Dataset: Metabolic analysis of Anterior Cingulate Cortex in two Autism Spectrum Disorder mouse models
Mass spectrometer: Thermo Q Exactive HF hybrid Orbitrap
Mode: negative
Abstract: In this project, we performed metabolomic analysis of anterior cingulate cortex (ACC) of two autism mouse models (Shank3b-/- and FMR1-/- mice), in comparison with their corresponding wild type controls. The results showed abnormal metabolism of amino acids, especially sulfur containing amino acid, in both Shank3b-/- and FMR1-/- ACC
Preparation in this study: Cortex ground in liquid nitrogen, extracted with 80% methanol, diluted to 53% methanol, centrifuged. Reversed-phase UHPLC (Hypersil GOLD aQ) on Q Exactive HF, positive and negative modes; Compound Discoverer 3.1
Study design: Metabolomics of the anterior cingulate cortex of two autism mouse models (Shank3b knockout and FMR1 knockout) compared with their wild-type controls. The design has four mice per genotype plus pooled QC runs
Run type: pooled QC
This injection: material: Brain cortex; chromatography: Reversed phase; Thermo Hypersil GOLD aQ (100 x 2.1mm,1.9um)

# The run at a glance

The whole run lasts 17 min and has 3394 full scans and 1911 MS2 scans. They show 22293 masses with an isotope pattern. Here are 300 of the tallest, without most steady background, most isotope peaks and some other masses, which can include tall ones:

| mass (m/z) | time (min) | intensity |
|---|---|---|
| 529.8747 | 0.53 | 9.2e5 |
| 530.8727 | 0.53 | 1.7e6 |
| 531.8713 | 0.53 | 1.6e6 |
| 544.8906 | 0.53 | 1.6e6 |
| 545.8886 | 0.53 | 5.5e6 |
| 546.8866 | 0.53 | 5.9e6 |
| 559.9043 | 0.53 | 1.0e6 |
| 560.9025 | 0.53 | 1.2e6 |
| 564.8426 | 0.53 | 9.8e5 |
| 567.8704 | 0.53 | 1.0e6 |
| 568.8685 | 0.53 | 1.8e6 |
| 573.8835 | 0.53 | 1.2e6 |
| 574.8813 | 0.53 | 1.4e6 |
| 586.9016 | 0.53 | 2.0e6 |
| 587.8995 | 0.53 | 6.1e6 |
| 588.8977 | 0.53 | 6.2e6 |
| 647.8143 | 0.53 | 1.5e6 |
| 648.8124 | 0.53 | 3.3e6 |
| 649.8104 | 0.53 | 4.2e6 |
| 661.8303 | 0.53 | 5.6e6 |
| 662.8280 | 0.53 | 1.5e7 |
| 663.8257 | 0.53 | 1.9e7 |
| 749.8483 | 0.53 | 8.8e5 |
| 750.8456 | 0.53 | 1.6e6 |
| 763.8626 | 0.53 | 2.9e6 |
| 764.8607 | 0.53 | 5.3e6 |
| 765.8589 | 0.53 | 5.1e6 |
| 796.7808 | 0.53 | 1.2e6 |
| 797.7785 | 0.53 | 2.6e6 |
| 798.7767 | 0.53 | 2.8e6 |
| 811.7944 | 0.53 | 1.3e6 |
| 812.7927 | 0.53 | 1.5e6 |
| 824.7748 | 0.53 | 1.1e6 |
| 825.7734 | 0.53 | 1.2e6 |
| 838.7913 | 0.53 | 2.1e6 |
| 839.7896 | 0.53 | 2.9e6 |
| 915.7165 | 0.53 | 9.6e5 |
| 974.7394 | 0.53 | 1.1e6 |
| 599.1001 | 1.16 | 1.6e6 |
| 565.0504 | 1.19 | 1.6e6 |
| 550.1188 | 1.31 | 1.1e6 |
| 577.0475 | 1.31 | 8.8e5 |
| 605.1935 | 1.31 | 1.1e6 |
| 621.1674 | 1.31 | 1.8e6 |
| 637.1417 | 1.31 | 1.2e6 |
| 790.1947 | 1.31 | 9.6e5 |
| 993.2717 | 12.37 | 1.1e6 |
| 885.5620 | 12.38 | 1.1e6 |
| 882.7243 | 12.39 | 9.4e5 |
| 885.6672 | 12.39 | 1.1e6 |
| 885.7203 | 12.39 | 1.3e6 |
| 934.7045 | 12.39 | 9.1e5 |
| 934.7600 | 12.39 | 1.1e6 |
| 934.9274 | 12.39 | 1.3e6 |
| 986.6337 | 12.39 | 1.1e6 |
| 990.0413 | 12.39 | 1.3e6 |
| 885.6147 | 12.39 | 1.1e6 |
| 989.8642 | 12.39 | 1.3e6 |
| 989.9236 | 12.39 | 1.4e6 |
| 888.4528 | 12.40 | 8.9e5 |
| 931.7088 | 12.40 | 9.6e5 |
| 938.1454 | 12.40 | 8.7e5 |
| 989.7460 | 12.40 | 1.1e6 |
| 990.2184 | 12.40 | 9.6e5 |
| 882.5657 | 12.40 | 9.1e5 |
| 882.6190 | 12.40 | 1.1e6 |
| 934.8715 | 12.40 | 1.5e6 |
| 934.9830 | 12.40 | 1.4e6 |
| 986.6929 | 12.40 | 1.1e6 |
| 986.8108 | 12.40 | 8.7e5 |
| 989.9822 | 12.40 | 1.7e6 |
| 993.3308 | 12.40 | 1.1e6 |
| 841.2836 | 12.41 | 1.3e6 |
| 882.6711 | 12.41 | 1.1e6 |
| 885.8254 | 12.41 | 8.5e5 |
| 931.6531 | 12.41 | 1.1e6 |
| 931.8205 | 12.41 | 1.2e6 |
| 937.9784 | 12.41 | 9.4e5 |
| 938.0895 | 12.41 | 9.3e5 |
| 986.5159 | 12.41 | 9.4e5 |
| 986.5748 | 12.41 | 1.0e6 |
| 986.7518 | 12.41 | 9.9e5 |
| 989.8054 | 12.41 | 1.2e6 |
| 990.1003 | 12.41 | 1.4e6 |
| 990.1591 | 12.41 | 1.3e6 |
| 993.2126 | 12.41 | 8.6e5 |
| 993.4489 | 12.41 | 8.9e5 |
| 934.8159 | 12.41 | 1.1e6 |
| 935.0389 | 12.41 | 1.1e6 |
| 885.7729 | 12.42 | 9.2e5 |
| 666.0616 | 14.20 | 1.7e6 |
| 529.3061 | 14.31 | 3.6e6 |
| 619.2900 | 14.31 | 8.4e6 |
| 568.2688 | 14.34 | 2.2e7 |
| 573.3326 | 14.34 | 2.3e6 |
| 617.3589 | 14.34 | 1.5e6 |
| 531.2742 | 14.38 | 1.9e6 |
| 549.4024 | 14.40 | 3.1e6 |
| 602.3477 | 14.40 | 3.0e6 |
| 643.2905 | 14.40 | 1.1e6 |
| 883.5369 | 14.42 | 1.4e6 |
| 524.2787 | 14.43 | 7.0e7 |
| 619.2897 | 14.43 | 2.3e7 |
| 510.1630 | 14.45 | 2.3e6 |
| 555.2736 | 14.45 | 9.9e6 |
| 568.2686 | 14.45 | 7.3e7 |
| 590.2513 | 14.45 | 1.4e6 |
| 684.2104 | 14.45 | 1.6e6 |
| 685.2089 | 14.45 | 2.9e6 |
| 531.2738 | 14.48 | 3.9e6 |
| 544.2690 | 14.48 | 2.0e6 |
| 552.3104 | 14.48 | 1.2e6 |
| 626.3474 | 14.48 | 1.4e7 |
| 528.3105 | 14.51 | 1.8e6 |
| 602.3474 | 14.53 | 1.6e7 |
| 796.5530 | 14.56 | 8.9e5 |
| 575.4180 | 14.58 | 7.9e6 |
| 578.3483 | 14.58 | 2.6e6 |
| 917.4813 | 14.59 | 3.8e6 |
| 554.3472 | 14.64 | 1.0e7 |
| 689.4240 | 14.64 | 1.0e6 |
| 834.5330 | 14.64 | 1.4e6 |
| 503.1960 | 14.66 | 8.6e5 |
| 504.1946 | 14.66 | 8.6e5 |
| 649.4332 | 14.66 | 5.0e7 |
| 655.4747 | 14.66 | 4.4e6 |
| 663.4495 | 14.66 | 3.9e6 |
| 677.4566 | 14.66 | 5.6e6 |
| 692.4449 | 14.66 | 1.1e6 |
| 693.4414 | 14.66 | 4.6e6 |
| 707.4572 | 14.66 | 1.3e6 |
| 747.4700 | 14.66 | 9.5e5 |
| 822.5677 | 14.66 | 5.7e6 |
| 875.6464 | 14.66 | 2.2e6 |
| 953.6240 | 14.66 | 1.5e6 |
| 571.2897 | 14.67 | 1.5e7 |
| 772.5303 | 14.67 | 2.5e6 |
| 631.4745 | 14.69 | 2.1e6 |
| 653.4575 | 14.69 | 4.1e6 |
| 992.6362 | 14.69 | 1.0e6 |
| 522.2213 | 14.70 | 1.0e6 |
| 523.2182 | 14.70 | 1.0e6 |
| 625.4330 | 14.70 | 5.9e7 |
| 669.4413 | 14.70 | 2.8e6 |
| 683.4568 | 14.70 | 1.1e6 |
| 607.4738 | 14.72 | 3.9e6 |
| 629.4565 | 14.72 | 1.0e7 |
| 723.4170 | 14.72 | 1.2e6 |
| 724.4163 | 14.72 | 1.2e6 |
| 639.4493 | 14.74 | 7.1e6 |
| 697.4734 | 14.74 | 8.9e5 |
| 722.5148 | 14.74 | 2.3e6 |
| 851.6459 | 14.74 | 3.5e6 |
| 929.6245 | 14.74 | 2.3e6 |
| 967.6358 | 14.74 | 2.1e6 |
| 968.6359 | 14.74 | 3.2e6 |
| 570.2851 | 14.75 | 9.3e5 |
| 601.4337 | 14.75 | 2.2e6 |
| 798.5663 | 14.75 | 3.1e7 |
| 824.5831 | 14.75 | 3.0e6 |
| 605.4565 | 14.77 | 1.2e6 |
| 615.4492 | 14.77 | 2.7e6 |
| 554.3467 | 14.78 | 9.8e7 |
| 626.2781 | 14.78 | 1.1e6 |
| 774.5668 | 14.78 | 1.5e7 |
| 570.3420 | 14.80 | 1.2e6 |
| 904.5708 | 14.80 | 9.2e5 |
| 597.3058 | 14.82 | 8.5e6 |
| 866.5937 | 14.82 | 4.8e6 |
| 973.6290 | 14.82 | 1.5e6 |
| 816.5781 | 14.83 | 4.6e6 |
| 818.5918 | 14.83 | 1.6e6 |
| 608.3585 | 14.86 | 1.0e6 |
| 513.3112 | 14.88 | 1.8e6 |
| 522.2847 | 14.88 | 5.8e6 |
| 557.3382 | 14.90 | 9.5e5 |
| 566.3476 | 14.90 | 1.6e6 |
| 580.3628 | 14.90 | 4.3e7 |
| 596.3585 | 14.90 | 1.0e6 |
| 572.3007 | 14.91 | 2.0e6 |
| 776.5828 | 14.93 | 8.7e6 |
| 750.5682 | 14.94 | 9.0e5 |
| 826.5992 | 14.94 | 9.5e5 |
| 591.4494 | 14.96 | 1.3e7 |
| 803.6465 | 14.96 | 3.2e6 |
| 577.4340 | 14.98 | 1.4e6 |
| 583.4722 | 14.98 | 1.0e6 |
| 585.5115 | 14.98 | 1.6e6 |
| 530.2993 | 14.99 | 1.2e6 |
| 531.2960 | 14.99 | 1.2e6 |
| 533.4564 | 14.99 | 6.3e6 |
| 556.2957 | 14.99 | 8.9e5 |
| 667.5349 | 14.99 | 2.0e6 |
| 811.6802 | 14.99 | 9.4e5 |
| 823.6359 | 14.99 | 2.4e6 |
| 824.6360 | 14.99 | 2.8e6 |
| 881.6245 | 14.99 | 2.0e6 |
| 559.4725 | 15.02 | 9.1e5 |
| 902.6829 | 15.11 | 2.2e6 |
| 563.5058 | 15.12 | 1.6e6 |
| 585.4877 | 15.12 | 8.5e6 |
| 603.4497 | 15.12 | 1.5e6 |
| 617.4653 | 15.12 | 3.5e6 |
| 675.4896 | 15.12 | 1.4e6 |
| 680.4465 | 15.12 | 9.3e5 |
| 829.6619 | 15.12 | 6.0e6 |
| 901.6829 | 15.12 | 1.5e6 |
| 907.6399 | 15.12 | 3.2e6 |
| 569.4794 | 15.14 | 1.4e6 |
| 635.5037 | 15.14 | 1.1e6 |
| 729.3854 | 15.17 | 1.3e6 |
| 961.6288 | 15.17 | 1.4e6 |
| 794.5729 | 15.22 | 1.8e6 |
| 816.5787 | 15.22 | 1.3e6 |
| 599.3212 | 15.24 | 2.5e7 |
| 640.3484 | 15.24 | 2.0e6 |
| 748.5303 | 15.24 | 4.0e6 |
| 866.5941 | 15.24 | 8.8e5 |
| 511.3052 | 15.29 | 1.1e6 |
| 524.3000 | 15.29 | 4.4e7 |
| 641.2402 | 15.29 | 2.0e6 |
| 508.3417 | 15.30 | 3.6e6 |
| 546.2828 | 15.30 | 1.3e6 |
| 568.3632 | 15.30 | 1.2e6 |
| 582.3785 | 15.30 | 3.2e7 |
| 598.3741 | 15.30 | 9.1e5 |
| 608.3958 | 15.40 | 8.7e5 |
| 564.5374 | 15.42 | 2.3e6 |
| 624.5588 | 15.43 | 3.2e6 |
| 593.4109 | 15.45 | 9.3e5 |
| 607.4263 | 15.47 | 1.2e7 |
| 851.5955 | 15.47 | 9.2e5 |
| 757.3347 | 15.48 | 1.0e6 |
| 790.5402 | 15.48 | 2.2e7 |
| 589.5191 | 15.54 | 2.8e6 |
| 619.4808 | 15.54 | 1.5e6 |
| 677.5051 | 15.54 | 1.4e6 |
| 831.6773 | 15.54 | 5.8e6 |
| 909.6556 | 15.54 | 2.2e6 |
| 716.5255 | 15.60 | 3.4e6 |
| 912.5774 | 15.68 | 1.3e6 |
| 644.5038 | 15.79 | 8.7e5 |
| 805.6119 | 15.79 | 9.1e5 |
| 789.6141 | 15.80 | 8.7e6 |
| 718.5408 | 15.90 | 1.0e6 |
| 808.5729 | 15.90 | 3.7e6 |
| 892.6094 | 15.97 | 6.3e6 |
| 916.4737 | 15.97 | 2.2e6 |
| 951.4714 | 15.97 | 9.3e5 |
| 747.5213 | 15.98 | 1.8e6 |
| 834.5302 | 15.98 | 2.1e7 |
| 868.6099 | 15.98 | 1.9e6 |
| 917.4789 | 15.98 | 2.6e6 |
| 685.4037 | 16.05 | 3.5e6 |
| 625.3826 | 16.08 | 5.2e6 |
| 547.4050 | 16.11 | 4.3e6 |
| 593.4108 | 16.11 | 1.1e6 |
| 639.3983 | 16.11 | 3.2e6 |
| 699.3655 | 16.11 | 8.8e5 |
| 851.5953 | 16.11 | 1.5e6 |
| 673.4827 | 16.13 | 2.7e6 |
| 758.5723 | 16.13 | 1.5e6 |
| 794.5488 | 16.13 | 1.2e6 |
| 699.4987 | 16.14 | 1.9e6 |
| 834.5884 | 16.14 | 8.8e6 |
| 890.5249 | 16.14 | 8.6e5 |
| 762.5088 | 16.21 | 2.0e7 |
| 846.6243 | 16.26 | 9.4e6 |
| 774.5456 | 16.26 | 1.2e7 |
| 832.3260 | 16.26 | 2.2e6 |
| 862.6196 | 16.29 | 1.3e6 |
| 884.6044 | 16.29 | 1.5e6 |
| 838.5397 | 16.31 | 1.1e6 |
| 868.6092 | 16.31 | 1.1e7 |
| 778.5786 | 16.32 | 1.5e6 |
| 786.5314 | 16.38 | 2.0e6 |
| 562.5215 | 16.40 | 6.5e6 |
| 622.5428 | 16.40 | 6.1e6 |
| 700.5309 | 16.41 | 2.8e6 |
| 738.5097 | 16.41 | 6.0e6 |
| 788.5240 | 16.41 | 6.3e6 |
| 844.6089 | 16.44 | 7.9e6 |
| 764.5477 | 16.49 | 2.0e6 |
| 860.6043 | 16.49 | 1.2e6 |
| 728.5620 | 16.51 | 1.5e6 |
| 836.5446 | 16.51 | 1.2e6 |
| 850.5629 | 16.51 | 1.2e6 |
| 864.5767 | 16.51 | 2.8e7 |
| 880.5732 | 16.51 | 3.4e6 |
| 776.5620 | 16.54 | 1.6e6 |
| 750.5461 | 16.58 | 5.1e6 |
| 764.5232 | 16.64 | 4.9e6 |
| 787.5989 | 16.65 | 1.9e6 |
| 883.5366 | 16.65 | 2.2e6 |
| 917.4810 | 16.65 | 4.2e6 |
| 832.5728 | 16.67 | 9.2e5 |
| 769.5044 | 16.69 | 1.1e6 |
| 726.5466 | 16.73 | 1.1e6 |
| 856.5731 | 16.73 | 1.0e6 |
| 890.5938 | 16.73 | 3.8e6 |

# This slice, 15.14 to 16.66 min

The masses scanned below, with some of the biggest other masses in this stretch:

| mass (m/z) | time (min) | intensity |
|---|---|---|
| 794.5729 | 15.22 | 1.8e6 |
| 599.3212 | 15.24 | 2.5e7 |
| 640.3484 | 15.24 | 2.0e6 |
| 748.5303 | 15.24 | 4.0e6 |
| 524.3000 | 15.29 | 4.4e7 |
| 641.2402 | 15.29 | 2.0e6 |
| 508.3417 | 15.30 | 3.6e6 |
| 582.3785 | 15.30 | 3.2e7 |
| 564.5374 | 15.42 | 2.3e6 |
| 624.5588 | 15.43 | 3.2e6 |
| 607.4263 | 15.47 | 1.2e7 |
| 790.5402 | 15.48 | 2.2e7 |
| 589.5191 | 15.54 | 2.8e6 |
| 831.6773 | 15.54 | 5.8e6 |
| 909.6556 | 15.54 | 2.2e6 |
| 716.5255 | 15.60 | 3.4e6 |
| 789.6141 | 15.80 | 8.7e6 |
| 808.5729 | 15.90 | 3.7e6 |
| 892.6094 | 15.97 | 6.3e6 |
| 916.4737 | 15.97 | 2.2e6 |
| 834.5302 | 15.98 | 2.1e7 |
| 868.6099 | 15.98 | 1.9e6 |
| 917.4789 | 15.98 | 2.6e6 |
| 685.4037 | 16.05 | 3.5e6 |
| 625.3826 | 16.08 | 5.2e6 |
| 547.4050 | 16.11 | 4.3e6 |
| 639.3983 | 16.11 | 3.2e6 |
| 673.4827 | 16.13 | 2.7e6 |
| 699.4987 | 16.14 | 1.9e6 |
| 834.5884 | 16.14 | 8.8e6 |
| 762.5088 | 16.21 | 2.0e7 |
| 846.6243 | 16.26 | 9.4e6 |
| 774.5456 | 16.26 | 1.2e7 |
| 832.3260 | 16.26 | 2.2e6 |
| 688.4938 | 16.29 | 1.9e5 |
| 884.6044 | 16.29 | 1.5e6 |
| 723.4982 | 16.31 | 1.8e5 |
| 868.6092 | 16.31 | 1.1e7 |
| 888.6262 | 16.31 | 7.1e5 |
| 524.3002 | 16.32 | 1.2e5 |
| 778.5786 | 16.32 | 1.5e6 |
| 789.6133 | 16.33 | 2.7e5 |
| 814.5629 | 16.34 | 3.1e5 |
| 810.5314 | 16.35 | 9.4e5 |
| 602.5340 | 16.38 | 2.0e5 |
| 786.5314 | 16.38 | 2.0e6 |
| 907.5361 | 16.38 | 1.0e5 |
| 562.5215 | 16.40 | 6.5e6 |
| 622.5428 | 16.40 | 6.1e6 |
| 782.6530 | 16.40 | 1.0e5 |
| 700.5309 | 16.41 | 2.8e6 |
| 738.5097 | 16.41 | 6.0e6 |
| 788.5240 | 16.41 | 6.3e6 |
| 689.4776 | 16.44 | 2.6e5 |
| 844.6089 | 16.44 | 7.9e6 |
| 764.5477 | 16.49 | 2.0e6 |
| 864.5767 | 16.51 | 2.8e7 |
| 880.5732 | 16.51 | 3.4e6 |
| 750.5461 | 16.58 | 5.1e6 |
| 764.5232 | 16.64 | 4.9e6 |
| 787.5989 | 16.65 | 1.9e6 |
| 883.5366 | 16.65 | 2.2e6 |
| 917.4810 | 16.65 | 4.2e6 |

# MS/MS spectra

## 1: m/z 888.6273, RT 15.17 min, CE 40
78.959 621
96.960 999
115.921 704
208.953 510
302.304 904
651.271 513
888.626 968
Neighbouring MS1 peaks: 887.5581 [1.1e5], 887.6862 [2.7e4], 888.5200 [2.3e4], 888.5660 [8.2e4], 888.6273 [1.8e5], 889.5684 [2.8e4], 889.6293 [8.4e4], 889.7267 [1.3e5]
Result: The ion is C48H90NO11S-. This scan alone may not settle the call.

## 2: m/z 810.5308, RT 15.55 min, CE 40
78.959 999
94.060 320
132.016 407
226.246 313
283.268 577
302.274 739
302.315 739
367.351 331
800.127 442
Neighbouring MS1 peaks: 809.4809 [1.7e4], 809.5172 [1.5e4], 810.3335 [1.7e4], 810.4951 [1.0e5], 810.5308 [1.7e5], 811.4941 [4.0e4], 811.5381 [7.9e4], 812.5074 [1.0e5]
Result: Best ion formula, uncertain: C44H77NO10P-. Much of the strong signal is not assigned to this ion.

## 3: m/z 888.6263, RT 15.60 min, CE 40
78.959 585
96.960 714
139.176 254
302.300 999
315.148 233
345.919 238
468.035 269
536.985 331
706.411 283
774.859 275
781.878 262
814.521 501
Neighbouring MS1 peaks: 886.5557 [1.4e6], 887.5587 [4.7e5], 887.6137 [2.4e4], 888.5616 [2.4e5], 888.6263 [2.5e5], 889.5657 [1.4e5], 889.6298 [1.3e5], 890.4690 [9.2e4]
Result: Best ion formula, uncertain: C48H90NO11S-. This scan alone may not settle the call.

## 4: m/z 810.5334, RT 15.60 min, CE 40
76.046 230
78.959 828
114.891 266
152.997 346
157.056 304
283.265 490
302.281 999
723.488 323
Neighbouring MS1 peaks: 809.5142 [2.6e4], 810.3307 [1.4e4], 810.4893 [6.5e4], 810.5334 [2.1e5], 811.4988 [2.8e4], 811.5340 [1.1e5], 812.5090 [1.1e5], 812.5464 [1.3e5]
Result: The ion is C44H77NO10P-. (p = 0.97). Likely class: Glycerophospholipids.
Peak formulas, by exact mass: 78.959 O3P-; 152.997 C3H6O5P-; 283.265 C18H35O2-

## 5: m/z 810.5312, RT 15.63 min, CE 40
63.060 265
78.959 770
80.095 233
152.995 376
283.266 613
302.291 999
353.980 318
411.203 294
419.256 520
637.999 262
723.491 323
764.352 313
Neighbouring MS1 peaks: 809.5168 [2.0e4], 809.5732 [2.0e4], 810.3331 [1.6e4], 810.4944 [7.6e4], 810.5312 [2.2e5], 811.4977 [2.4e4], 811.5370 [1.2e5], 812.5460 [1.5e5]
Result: The ion is C44H77NO10P-. This scan alone may not settle the call.

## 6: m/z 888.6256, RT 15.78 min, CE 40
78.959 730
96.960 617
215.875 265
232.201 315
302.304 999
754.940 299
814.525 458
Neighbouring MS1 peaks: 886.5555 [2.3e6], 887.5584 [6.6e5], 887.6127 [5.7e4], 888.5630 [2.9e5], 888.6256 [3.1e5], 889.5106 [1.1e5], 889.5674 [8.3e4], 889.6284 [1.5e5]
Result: Best ion formula, uncertain: C48H90NO11S-. This scan alone may not settle the call.

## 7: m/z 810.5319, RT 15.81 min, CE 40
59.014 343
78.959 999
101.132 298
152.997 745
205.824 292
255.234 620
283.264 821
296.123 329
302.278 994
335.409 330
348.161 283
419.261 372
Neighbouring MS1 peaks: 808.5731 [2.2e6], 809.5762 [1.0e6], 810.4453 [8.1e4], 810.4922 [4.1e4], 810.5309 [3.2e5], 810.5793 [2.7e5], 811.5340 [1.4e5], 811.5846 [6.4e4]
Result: Probably PS 38:4, C44H78NO10P, as [M-H]-. (p = 0.71) The spectrum may be mixed.
Peak formulas, by exact mass: 59.014 C2H3O2-; 78.959 O3P-; 152.997 C3H6O5P-; 255.234 C16H31O2-; 348.161 C22H22NO3-; 419.261 C28H35O3-

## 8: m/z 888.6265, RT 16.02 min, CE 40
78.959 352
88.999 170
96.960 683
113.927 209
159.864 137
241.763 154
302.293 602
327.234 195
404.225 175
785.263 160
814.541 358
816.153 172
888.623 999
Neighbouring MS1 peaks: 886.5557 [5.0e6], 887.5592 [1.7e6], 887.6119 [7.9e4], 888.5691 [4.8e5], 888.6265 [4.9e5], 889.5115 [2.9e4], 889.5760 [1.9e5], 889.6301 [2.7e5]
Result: Best ion formula, uncertain: C48H90NO11S-. This scan alone may not settle the call. Much of the strong signal is not assigned to this ion.

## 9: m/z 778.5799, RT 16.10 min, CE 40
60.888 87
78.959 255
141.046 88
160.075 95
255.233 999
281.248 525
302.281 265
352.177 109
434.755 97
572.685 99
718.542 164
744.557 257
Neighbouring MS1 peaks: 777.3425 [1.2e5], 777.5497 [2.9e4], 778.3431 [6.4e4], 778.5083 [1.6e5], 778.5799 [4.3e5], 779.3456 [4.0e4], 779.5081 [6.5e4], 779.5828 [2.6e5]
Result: Best ion formula, uncertain: C45H81NO7P-. This scan alone may not settle the call.

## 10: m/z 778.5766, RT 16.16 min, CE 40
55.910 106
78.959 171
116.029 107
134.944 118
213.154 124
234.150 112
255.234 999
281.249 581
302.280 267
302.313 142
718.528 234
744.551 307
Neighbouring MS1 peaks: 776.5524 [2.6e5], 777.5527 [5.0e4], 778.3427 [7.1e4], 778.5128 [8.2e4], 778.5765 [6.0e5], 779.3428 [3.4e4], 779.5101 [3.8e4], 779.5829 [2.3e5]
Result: Ion C45H81NO7P-, likely [M-H]- of C45H82NO7P; structure open. (p = 0.93). Likely class: Glycerophospholipids. This scan alone may not settle the call.
Peak formulas, by exact mass: 78.959 O3P-; 234.150 C14H20NO2-; 255.234 C16H31O2-; 281.249 C18H33O2-

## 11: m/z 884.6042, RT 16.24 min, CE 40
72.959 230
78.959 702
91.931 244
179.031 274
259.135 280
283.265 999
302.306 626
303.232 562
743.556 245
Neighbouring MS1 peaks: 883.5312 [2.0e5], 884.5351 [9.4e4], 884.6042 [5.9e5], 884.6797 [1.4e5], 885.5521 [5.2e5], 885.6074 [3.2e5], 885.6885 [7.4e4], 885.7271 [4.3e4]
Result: A weak lead: PC 38:4;O, C46H84NO9P, [M+CH3COO]-. (p = 0.52).
Peak formulas, by exact mass: 78.959 O3P-; 259.135 C16H19O3-; 283.265 C18H35O2-; 302.306 C18H40NO2-

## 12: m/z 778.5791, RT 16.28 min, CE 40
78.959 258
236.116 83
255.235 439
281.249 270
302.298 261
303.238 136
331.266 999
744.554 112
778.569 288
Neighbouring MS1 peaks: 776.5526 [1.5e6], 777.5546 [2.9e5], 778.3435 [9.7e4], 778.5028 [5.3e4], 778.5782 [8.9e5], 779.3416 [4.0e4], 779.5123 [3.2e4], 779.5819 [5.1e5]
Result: Ion C45H81NO7P-, likely [M-H]- of C45H82NO7P; structure open. (p = 0.91). Likely class: Glycerophospholipids. This scan alone may not settle the call.
Peak formulas, by exact mass: 78.959 O3P-; 281.249 C18H33O2-; 331.266 C22H35O2-; 778.569 precursor

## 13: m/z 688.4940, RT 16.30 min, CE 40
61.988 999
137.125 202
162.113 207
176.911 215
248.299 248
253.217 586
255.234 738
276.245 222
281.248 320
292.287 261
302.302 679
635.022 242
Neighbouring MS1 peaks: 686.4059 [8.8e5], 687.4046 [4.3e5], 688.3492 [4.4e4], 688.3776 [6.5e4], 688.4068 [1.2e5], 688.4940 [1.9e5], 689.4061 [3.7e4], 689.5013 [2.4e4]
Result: The ion is C37H71NO8P-. (p = 1.00). Likely class: Glycerophospholipids.
Peak formulas, by exact mass: 162.113 C7H16NO3-; 253.217 C16H29O2-; 255.234 C16H31O2-

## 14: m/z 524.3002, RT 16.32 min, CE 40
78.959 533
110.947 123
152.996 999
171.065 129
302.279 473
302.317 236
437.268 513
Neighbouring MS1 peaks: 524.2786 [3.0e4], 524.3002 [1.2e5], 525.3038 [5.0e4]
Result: Probably LPS 18:0, C24H48NO9P, as [M-H]-. (p = 0.82).
Peak formulas, by exact mass: 78.959 O3P-; 152.996 C3H6O5P-; 437.268 C21H42O7P- (C3H5NO2 lost)

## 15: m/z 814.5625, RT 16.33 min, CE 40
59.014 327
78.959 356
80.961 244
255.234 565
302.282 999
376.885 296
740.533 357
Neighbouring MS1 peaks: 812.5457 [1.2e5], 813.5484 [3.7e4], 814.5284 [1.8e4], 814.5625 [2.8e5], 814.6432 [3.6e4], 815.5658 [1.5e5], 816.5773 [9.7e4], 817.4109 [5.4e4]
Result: The ion is C44H81NO10P-. This scan alone may not settle the call.

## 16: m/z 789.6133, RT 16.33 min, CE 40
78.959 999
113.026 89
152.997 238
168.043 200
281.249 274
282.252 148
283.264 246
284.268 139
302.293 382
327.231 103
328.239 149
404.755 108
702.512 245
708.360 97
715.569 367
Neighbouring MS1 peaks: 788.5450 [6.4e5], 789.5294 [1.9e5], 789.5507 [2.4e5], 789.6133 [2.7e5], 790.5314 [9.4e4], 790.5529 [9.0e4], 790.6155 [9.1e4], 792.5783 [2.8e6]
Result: Ion C43H86N2O8P-, likely [M+CH3COO]- of C41H83N2O6P; structure open. (p = 0.92). Likely class: Sphingolipids.
Peak formulas, by exact mass: 78.959 O3P-; 152.997 C3H6O5P-; 168.043 C4H11NO4P-; 281.249 C18H33O2-; 283.264 C18H35O2-; 327.231 C15H36O5P-; 715.569 C41H80O7P- (C2H6N2O lost)

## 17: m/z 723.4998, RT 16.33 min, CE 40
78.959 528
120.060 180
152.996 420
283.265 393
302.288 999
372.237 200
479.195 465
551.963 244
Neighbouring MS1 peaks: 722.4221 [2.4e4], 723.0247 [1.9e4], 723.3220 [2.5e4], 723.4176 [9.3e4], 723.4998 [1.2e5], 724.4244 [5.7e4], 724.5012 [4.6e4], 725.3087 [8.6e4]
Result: Best ion formula, uncertain: C41H72O8P-. Much of the strong signal is not assigned to this ion. The spectrum may be mixed.

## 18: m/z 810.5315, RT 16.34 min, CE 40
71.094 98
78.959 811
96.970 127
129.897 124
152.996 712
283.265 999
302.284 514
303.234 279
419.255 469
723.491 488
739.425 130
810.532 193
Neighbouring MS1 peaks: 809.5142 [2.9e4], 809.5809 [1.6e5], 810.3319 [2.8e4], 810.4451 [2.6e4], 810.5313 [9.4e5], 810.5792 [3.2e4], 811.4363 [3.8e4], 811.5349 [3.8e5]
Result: The ion is C44H77NO10P-. (p = 0.99). Likely class: Glycerophospholipids.
Peak formulas, by exact mass: 78.959 O3P-; 96.970 H2O4P-; 152.996 C3H6O5P-; 283.265 C18H35O2-; 303.234 C20H31O2-; 810.532 precursor

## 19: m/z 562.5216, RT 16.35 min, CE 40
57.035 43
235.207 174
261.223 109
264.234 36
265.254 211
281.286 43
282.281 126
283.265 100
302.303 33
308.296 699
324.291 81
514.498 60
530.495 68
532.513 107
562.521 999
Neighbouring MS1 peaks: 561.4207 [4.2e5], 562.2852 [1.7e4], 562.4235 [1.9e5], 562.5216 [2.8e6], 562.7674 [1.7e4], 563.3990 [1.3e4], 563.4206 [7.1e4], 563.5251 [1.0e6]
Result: The ion is C36H68NO3-. (p = 1.00).
Peak formulas, by exact mass: 57.035 C3H5O-; 235.207 C16H27O-; 261.223 C18H29O-; 264.234 C17H30NO-; 265.254 C18H33O-; 281.286 C19H37O-; 282.281 C18H36NO-; 283.265 C18H35O2-; 308.296 C20H38NO-; 324.291 C20H38NO2-; 530.495 C35H64NO2- (CH4O lost); 532.513 C35H66NO2- (CH2O lost); 562.521 precursor

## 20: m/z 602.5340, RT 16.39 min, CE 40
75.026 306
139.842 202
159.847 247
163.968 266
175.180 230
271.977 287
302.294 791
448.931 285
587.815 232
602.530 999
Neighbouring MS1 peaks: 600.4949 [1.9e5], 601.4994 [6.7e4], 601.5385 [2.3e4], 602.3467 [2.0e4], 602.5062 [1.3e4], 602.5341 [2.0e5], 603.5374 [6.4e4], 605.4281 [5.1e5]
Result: Reads as inorganic or metal-containing ion. (p = 0.65)

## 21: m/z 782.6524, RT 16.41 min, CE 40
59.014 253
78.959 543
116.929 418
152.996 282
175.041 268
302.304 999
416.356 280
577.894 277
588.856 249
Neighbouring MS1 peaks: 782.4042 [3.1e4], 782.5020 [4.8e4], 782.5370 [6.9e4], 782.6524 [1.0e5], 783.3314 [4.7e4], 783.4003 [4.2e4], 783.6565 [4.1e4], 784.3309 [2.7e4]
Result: Best ion formula, uncertain: C46H88NO8-. The spectrum may be mixed.

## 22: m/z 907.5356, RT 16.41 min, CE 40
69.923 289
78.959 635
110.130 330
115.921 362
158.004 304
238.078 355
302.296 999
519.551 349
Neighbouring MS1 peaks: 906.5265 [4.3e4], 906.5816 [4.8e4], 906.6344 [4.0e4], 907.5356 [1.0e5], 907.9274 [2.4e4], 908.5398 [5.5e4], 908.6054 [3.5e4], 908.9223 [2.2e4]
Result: Best ion formula, uncertain: C49H80O13P-.

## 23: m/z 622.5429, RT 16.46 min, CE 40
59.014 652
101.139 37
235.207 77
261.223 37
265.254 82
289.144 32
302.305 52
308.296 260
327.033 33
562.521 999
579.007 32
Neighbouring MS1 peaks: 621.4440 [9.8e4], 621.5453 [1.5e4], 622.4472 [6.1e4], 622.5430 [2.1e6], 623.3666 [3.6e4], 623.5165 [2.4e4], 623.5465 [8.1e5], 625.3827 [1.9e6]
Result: The ion is C38H72NO5-. (p = 1.00).
Peak formulas, by exact mass: 59.014 C2H3O2-; 235.207 C16H27O-; 265.254 C18H33O-; 308.296 C20H38NO-; 562.521 C36H68NO3- (C2H4O2 lost)

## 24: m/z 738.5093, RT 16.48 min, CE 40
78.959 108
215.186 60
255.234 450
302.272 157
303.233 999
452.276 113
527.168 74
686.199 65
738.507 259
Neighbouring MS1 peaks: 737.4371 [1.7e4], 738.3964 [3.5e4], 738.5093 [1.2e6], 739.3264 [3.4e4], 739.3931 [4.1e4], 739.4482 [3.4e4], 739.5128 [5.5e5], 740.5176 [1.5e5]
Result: Ion C41H73NO8P-, likely [M-H]- of C41H74NO8P; structure open. (p = 0.97). Likely class: Glycerophospholipids.
Peak formulas, by exact mass: 78.959 O3P-; 255.234 C16H31O2-; 302.272 C17H36NO3-; 303.233 C20H31O2-; 738.507 precursor

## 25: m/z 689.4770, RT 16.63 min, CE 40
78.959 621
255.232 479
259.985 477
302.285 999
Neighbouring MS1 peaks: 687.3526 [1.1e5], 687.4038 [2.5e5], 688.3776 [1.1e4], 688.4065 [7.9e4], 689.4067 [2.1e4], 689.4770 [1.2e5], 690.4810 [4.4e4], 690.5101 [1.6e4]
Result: Best ion formula, uncertain: C37H70O9P-. This scan alone may not settle the call.

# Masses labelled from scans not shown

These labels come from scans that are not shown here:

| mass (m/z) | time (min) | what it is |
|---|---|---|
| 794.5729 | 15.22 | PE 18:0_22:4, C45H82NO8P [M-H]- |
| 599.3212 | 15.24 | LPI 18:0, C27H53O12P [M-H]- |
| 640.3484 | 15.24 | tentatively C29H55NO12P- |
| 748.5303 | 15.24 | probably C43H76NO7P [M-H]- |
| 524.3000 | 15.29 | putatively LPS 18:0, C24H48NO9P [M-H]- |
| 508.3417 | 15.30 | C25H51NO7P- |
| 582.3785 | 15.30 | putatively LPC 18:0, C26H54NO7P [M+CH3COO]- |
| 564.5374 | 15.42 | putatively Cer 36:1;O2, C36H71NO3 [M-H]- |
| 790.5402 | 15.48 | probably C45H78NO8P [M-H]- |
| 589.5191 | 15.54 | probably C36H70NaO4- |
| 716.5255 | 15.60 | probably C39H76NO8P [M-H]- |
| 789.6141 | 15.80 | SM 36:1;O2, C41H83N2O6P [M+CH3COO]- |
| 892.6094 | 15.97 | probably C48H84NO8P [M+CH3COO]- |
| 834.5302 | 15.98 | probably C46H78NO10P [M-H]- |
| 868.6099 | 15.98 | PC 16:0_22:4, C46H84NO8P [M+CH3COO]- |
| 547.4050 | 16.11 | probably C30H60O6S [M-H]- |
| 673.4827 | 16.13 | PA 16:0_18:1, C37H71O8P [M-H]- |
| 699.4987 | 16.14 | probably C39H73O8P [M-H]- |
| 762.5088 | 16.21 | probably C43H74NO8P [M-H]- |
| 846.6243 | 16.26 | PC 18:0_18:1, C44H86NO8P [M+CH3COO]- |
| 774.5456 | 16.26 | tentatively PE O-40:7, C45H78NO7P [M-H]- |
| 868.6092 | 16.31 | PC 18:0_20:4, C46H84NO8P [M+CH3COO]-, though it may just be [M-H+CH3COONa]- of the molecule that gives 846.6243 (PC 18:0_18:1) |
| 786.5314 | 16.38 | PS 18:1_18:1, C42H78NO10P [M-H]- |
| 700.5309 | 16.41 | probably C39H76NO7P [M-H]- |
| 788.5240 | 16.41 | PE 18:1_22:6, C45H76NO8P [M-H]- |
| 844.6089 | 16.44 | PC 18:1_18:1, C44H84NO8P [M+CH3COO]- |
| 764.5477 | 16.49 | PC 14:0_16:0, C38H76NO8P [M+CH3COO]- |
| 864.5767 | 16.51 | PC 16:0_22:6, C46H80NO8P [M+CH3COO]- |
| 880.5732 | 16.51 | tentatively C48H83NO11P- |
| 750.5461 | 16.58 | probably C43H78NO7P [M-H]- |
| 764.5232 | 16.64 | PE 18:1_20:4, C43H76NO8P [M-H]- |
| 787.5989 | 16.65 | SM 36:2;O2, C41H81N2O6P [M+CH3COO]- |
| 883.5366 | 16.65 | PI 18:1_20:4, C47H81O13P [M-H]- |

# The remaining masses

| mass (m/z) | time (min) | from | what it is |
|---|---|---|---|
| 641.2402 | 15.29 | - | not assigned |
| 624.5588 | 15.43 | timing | probably [M+CH3COO]- of the molecule that gives 564.5374 (putatively Cer 36:1;O2) |
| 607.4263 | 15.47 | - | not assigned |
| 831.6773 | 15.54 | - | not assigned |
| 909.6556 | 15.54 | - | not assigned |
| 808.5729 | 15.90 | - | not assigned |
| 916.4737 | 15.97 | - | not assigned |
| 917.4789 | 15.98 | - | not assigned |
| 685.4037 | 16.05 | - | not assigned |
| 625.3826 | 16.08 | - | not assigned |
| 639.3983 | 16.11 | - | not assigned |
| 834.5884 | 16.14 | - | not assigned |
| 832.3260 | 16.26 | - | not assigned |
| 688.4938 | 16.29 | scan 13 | C37H71NO8P- |
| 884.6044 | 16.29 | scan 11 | tentatively PC 38:4;O, C46H84NO9P [M+CH3COO]- |
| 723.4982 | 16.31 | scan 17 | tentatively C41H72O8P- (the spectrum may be mixed) |
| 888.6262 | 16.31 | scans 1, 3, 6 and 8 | probably C48H90NO11S- |
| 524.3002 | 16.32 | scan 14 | likely LPS 18:0, C24H48NO9P [M-H]- |
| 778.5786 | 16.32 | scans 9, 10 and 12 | probably C45H82NO7P [M-H]- |
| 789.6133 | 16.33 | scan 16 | probably C41H83N2O6P [M+CH3COO]- |
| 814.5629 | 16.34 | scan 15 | probably C44H81NO10P- |
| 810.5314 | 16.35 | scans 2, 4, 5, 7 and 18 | likely PS 38:4, C44H78NO10P [M-H]- (the spectrum may be mixed) |
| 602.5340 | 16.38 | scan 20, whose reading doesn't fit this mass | not assigned |
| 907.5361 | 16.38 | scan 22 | tentatively C49H80O13P- |
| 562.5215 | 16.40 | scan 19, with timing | C36H68NO3-, probably an in-source fragment of the molecule that gives 622.5428 (C38H72NO5-) |
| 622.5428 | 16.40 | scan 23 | C38H72NO5- |
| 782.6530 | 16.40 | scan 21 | tentatively C46H88NO8- (the spectrum may be mixed) |
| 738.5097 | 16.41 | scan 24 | probably C41H74NO8P [M-H]- |
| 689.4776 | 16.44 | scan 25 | tentatively C37H70O9P- |
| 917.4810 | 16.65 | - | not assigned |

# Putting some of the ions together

- At 15.42 min, 2 masses probably come from one molecule, putatively Cer 36:1;O2 (C36H71NO3): 564.5374 [M-H]- and 624.5588 [M+CH3COO]-.